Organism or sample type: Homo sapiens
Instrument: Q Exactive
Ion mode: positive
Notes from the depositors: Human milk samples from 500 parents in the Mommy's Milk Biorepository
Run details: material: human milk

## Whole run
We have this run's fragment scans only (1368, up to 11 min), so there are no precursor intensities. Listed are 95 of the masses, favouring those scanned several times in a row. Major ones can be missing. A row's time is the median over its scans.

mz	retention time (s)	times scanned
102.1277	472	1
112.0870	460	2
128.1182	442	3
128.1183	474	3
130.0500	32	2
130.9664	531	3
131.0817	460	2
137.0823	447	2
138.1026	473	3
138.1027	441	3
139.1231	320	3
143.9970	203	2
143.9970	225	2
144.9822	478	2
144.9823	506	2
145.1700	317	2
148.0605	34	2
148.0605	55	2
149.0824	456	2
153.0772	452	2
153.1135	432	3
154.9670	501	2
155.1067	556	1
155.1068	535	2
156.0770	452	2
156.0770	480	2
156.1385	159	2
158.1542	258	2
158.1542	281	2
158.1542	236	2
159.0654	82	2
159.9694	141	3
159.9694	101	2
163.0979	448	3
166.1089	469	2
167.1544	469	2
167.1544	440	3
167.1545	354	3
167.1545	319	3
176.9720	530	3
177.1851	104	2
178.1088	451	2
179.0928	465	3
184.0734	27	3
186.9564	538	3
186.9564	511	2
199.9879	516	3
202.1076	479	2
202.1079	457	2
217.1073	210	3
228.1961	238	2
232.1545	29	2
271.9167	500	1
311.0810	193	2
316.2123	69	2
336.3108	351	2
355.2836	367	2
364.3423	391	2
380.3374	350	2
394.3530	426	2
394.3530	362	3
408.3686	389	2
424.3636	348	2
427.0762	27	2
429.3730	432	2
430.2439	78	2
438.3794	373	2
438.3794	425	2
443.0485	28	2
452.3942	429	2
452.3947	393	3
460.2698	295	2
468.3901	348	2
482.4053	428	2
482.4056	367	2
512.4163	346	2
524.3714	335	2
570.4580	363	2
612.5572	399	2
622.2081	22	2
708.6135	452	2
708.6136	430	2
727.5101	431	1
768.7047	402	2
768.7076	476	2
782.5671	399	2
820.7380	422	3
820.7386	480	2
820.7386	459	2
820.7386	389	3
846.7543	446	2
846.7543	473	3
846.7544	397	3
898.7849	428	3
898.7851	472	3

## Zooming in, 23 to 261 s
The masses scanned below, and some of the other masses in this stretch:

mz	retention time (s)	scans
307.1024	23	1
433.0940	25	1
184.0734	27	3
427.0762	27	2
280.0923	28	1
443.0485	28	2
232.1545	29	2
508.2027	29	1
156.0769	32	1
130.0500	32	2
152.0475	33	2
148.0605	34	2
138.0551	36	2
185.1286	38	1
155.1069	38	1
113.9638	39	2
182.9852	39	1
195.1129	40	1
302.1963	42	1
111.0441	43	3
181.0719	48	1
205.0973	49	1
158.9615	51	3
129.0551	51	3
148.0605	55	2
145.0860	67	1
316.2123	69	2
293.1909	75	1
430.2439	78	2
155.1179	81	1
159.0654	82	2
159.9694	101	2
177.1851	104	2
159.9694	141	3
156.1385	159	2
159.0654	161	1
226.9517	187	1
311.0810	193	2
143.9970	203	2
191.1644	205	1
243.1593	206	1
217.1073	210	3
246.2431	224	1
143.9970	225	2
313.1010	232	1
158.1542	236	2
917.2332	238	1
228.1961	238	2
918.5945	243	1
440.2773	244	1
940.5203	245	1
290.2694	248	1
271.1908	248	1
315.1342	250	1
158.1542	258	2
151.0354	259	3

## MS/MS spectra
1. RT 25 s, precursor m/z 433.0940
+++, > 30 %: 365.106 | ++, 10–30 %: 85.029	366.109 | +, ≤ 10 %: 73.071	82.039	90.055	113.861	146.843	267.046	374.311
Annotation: Small ions: 90.055 C3H8NO2+, 85.029 C4H5O2+.

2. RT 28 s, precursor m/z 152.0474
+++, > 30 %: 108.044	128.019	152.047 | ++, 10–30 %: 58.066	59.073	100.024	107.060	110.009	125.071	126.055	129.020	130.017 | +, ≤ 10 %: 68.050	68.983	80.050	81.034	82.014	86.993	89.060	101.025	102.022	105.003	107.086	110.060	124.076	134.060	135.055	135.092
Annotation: Small ions: 108.044 C6H6NO+, 89.060 C4H9O2+, 81.034 C5H5O+, 80.050 C5H6N+, 68.050 C4H6N+, 58.066 C3H8N+.

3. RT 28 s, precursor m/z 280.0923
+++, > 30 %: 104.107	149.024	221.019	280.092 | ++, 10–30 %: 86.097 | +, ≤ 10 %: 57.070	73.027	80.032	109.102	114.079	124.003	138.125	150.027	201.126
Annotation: Likely Glycero-3-phosphocholine, C[N+](C)(C)CCOP(=O)([O-])OCC(O)CO (C8H20NO6P, [M+Na]+). Likely class: Glycerophospholipids.
Possible structures for C8H20NO6P [M+Na]+ (probability): Glycero-3-phosphocholine, C[N+](C)(C)CCOP(=O)([O-])OCC(O)CO: 90%; beta-glycerylphosphocholine, C[N+](C)(C)CCOP(=O)([O-])OC(CO)CO: 4%; none of these: 6%
Fragment ions: 280.092: precursor; 221.019: C5H11NaO6P+ (*CCOP(=O)([O-])OCC(O)CO); 138.125: C7H17NNa+; 109.102: C8H13+; 104.107: C5H14NO+ choline; 86.097: C5H12N+; 57.070: C4H9+

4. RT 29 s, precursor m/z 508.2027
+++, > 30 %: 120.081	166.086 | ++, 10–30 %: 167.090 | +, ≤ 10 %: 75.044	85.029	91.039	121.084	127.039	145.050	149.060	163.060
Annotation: Small ions: 166.086 C9H12NO2+, 145.050 C6H9O4+, 120.081 C8H10N+, 85.029 C4H5O2+.

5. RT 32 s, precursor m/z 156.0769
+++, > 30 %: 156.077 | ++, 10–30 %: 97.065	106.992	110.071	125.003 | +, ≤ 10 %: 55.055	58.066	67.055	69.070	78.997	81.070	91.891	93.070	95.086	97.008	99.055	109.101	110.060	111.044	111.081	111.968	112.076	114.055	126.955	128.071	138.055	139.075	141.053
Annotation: Ion C6H10N3O2+, likely [M+H]+ of C6H9N3O2; structure open.

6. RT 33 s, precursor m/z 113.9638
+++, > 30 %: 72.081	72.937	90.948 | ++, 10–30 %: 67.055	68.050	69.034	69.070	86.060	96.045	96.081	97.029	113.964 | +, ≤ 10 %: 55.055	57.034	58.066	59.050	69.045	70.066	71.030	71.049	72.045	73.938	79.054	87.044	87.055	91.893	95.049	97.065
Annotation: Probably not a sample metabolite as such: iron adduct ion, FeC2H4NO+. This scan alone may not settle the call.

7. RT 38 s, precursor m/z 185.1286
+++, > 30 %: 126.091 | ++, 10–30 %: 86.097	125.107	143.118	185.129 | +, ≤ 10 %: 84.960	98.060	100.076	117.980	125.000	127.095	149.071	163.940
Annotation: Ion C9H17N2O2+, likely [M+H]+ of C9H16N2O2; structure open.
Possible structures for C9H16N2O2 [M+H]+ (probability): N-[3-(2-oxopyrrolidin-1-yl)propyl]acetamide, CC(=O)NCCCN1CCCC1=O: 39%; N-(4-acetamidobutyl)prop-2-enamide, C=CC(=O)NCCCCNC(C)=O (in silico): 3%; none of these: 58%
Fragment ions: 185.129: precursor; 143.118: C7H15N2O+; 126.091: C7H12NO+; 125.107: C7H13N2+; 100.076: C5H10NO+; 98.060: C5H8NO+; 86.097: C5H12N+

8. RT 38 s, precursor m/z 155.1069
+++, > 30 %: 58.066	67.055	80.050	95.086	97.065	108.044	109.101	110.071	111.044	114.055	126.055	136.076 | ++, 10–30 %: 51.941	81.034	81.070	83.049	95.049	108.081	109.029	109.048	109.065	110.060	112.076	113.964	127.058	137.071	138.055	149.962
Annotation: Neutral losses: CH2O2 to 109.101, C2H6O to 109.065, C2H4O2 to 95.086. Small ions: 112.076 C6H10NO+, 111.044 C6H7O2+, 110.071 C5H8N3+, 110.060 C6H8NO+, 109.101 C8H13+, 109.065 C7H9O+, 108.081 C7H10N+, 97.065 C6H9O+, 95.086 C7H11+, 95.049 C6H7O+, 83.049 C5H7O+, 81.070 C6H9+, 81.034 C5H5O+, 80.050 C5H6N+, 67.055 C5H7+.

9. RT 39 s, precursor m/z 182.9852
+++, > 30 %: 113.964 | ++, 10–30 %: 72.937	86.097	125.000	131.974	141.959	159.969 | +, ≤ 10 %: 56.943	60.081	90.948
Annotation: Reads as inorganic or metal-containing ion.

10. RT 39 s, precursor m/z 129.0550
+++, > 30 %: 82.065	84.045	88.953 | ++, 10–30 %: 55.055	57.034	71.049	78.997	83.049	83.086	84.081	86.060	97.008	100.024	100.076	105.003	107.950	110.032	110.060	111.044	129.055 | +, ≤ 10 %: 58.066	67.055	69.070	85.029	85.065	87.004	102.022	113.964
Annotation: Neutral losses: H2O to 111.044, CH2O2 to 83.049, C2H2O3 to 55.055. Small ions: 111.044 C6H7O2+, 85.065 C5H9O+, 85.029 C4H5O2+, 84.045 C4H6NO+, 83.049 C5H7O+, 71.049 C4H7O+, 69.070 C5H9+, 67.055 C5H7+, 57.034 C3H5O+.

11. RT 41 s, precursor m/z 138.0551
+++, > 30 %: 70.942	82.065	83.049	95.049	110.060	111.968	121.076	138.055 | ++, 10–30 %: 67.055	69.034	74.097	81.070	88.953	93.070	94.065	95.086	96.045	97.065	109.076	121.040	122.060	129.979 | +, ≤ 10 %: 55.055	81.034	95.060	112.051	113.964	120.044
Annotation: Composition C7H8NO2+; not identified further.

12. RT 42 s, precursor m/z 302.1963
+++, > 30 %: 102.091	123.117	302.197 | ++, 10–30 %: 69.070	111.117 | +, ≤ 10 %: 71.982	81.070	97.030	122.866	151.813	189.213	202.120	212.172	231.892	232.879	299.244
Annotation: Ion C15H28NO5+, likely [M+H]+ of C15H27NO5; structure open.
Possible structures for C15H27NO5 [M+H]+ (probability): CC1(C)CC(OC(=O)CCC(=O)O)CC(C)(C)N1CCO: 34%; CCON1C(C)(C)CC(OC(=O)CCC(=O)O)CC1(C)C: 4%; none of these: 62%
Fragment ions: 302.197: precursor; 123.117: C9H15+; 111.117: C8H15+; 102.091: C5H12NO+; 81.070: C6H9+; 69.070: C5H9+

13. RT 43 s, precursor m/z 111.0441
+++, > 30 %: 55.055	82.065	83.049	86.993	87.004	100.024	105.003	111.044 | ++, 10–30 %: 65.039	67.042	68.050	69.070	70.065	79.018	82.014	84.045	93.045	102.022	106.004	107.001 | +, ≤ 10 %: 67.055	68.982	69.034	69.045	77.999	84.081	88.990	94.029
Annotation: Neutral losses: CO to 83.049, CH4O to 79.018, CH2O2 to 65.039. Small ions: 83.049 C5H7O+, 79.018 C5H3O+, 69.045 C3H5N2+, 69.034 C4H5O+, 67.055 C5H7+, 65.039 C5H5+.

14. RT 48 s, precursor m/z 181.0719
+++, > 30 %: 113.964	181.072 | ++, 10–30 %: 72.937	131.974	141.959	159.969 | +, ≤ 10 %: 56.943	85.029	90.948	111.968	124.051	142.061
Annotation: Composition C7H9N4O2+; not identified further. Much of the strong signal is not assigned to this ion.

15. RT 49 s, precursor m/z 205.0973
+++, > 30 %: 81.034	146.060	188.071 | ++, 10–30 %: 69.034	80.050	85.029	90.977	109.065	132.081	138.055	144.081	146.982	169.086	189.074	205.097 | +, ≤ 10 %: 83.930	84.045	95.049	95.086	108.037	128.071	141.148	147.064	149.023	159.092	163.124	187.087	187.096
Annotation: Tentatively Tryptophan, NC(Cc1c[nH]c2ccccc12)C(=O)O (C11H12N2O2, [M+H]+).
Possible structures for C11H12N2O2 [M+H]+ (probability): Tryptophan, NC(Cc1c[nH]c2ccccc12)C(=O)O: 66%; none of these: 34%
Fragment ions: 205.097: precursor; 188.071: C11H10NO2+; 187.087: C11H11N2O+; 159.092: C10H11N2+; 146.060: C9H8NO+; 144.081: C10H10N+; 138.055: C7H8NO2+; 132.081: C9H10N+; 128.071: C6H10NO2+; 109.065: C7H9O+; 95.086: C7H11+; 95.049: C6H7O+; 85.029: C4H5O2+; 84.045: C4H6NO+; 81.034: C5H5O+; 80.050: C5H6N+; 69.034: C4H5O+

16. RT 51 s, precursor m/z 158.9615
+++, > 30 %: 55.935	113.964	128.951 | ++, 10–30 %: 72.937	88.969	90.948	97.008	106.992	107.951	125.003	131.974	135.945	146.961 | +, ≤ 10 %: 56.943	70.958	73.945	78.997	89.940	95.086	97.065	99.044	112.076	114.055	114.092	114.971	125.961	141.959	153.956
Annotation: Reads as salt cluster ion.

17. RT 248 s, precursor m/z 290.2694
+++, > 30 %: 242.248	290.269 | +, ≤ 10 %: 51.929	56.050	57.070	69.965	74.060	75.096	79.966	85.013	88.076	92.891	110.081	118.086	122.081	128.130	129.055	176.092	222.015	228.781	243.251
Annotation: Composition C16H36NO3+; not identified further. This scan alone may not settle the call.
Possible structures for C16H32O3 [M+NH4]+ (probability): 16-hydroxypalmitic acid, O=C(O)CCCCCCCCCCCCCCCO: 27%; none of these: 73%
Fragment ions: 290.269: precursor; 242.248: C15H32NO+; 122.081: C4H12NO3+; 118.086: C5H12NO2+; 88.076: C4H10NO+; 74.060: C3H8NO+; 57.070: C4H9+; 56.050: C3H6N+

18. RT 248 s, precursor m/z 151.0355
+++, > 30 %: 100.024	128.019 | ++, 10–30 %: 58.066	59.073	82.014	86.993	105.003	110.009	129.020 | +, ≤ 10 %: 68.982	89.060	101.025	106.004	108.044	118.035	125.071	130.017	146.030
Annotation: Probably not a sample metabolite as such: magnesium adduct ion, MgC5H7N2O2+. This scan alone may not settle the call.

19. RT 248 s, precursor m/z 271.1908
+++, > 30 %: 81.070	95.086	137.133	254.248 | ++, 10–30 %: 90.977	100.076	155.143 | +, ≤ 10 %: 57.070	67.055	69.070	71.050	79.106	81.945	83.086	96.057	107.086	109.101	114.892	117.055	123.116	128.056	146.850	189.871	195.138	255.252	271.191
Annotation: Ion C15H27O4+, likely [M+H]+ of C15H26O4; structure open. This scan alone may not settle the call.
Fragment ions: 271.191: precursor; 195.138: C12H19O2+; 155.143: C10H19O+; 137.133: C10H17+; 123.116: C9H15+; 117.055: C5H9O3+; 109.101: C8H13+; 107.086: C8H11+; 95.086: C7H11+; 83.086: C6H11+; 81.070: C6H9+; 71.050: C4H7O+; 69.070: C5H9+; 67.055: C5H7+; 57.070: C4H9+

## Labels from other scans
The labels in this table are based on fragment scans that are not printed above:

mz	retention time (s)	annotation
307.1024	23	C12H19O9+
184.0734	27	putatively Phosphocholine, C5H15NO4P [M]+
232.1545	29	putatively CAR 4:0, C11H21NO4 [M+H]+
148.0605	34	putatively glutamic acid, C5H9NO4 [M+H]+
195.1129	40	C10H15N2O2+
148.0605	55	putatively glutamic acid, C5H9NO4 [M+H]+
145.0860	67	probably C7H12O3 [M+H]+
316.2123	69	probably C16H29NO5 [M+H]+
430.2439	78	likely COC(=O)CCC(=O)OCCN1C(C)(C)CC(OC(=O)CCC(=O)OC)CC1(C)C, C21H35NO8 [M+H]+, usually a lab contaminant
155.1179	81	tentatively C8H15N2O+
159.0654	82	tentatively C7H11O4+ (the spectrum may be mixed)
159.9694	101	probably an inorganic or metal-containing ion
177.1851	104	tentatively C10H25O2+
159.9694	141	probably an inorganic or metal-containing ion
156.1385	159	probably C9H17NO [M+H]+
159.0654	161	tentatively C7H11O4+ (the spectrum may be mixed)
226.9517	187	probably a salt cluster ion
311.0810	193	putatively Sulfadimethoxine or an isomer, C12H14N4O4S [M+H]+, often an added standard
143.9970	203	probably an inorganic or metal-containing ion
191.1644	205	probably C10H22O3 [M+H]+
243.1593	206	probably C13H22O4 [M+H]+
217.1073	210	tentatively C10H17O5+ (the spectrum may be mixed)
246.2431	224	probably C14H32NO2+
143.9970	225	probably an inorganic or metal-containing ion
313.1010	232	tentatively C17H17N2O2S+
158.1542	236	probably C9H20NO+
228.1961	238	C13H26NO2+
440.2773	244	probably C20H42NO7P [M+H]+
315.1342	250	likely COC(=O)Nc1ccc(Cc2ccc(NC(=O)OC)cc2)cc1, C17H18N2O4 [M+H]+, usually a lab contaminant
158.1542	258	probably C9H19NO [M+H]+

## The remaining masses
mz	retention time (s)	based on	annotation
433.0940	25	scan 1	unknown
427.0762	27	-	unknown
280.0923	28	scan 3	likely Glycero-3-phosphocholine, C8H20NO6P [M+Na]+
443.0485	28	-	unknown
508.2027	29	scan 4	unknown
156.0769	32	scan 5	probably C6H9N3O2 [M+H]+
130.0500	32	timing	probably [M+H-H2O]+ of the molecule that gives 148.0605 (putatively glutamic acid)
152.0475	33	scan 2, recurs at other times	unknown (perhaps background, or a peak's tail)
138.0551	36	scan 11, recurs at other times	probably C7H8NO2+ (perhaps background, or a peak's tail)
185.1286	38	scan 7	probably C9H16N2O2 [M+H]+
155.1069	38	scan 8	unknown
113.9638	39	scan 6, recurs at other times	probably an iron adduct ion (perhaps background, or a peak's tail)
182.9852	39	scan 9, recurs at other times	probably an inorganic or metal-containing ion (perhaps background, or a peak's tail)
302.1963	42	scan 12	probably C15H27NO5 [M+H]+
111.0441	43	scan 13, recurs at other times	unknown (perhaps background, or a peak's tail)
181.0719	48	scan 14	probably C7H9N4O2+ (the spectrum may be mixed)
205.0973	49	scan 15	tentatively Tryptophan, C11H12N2O2 [M+H]+
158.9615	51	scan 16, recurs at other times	probably a salt cluster ion (perhaps background, or a peak's tail)
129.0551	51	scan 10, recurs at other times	unknown (perhaps background, or a peak's tail)
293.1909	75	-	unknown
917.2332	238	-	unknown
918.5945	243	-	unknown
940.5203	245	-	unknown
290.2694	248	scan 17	probably C16H36NO3+
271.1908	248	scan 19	probably C15H26O4 [M+H]+
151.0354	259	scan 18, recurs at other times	probably a magnesium adduct ion (perhaps background, or a peak's tail)

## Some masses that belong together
- At 34 s, 2 masses probably come from one molecule, putatively glutamic acid (C5H9NO4): 148.0605 [M+H]+ and 130.0500 [M+H-H2O]+.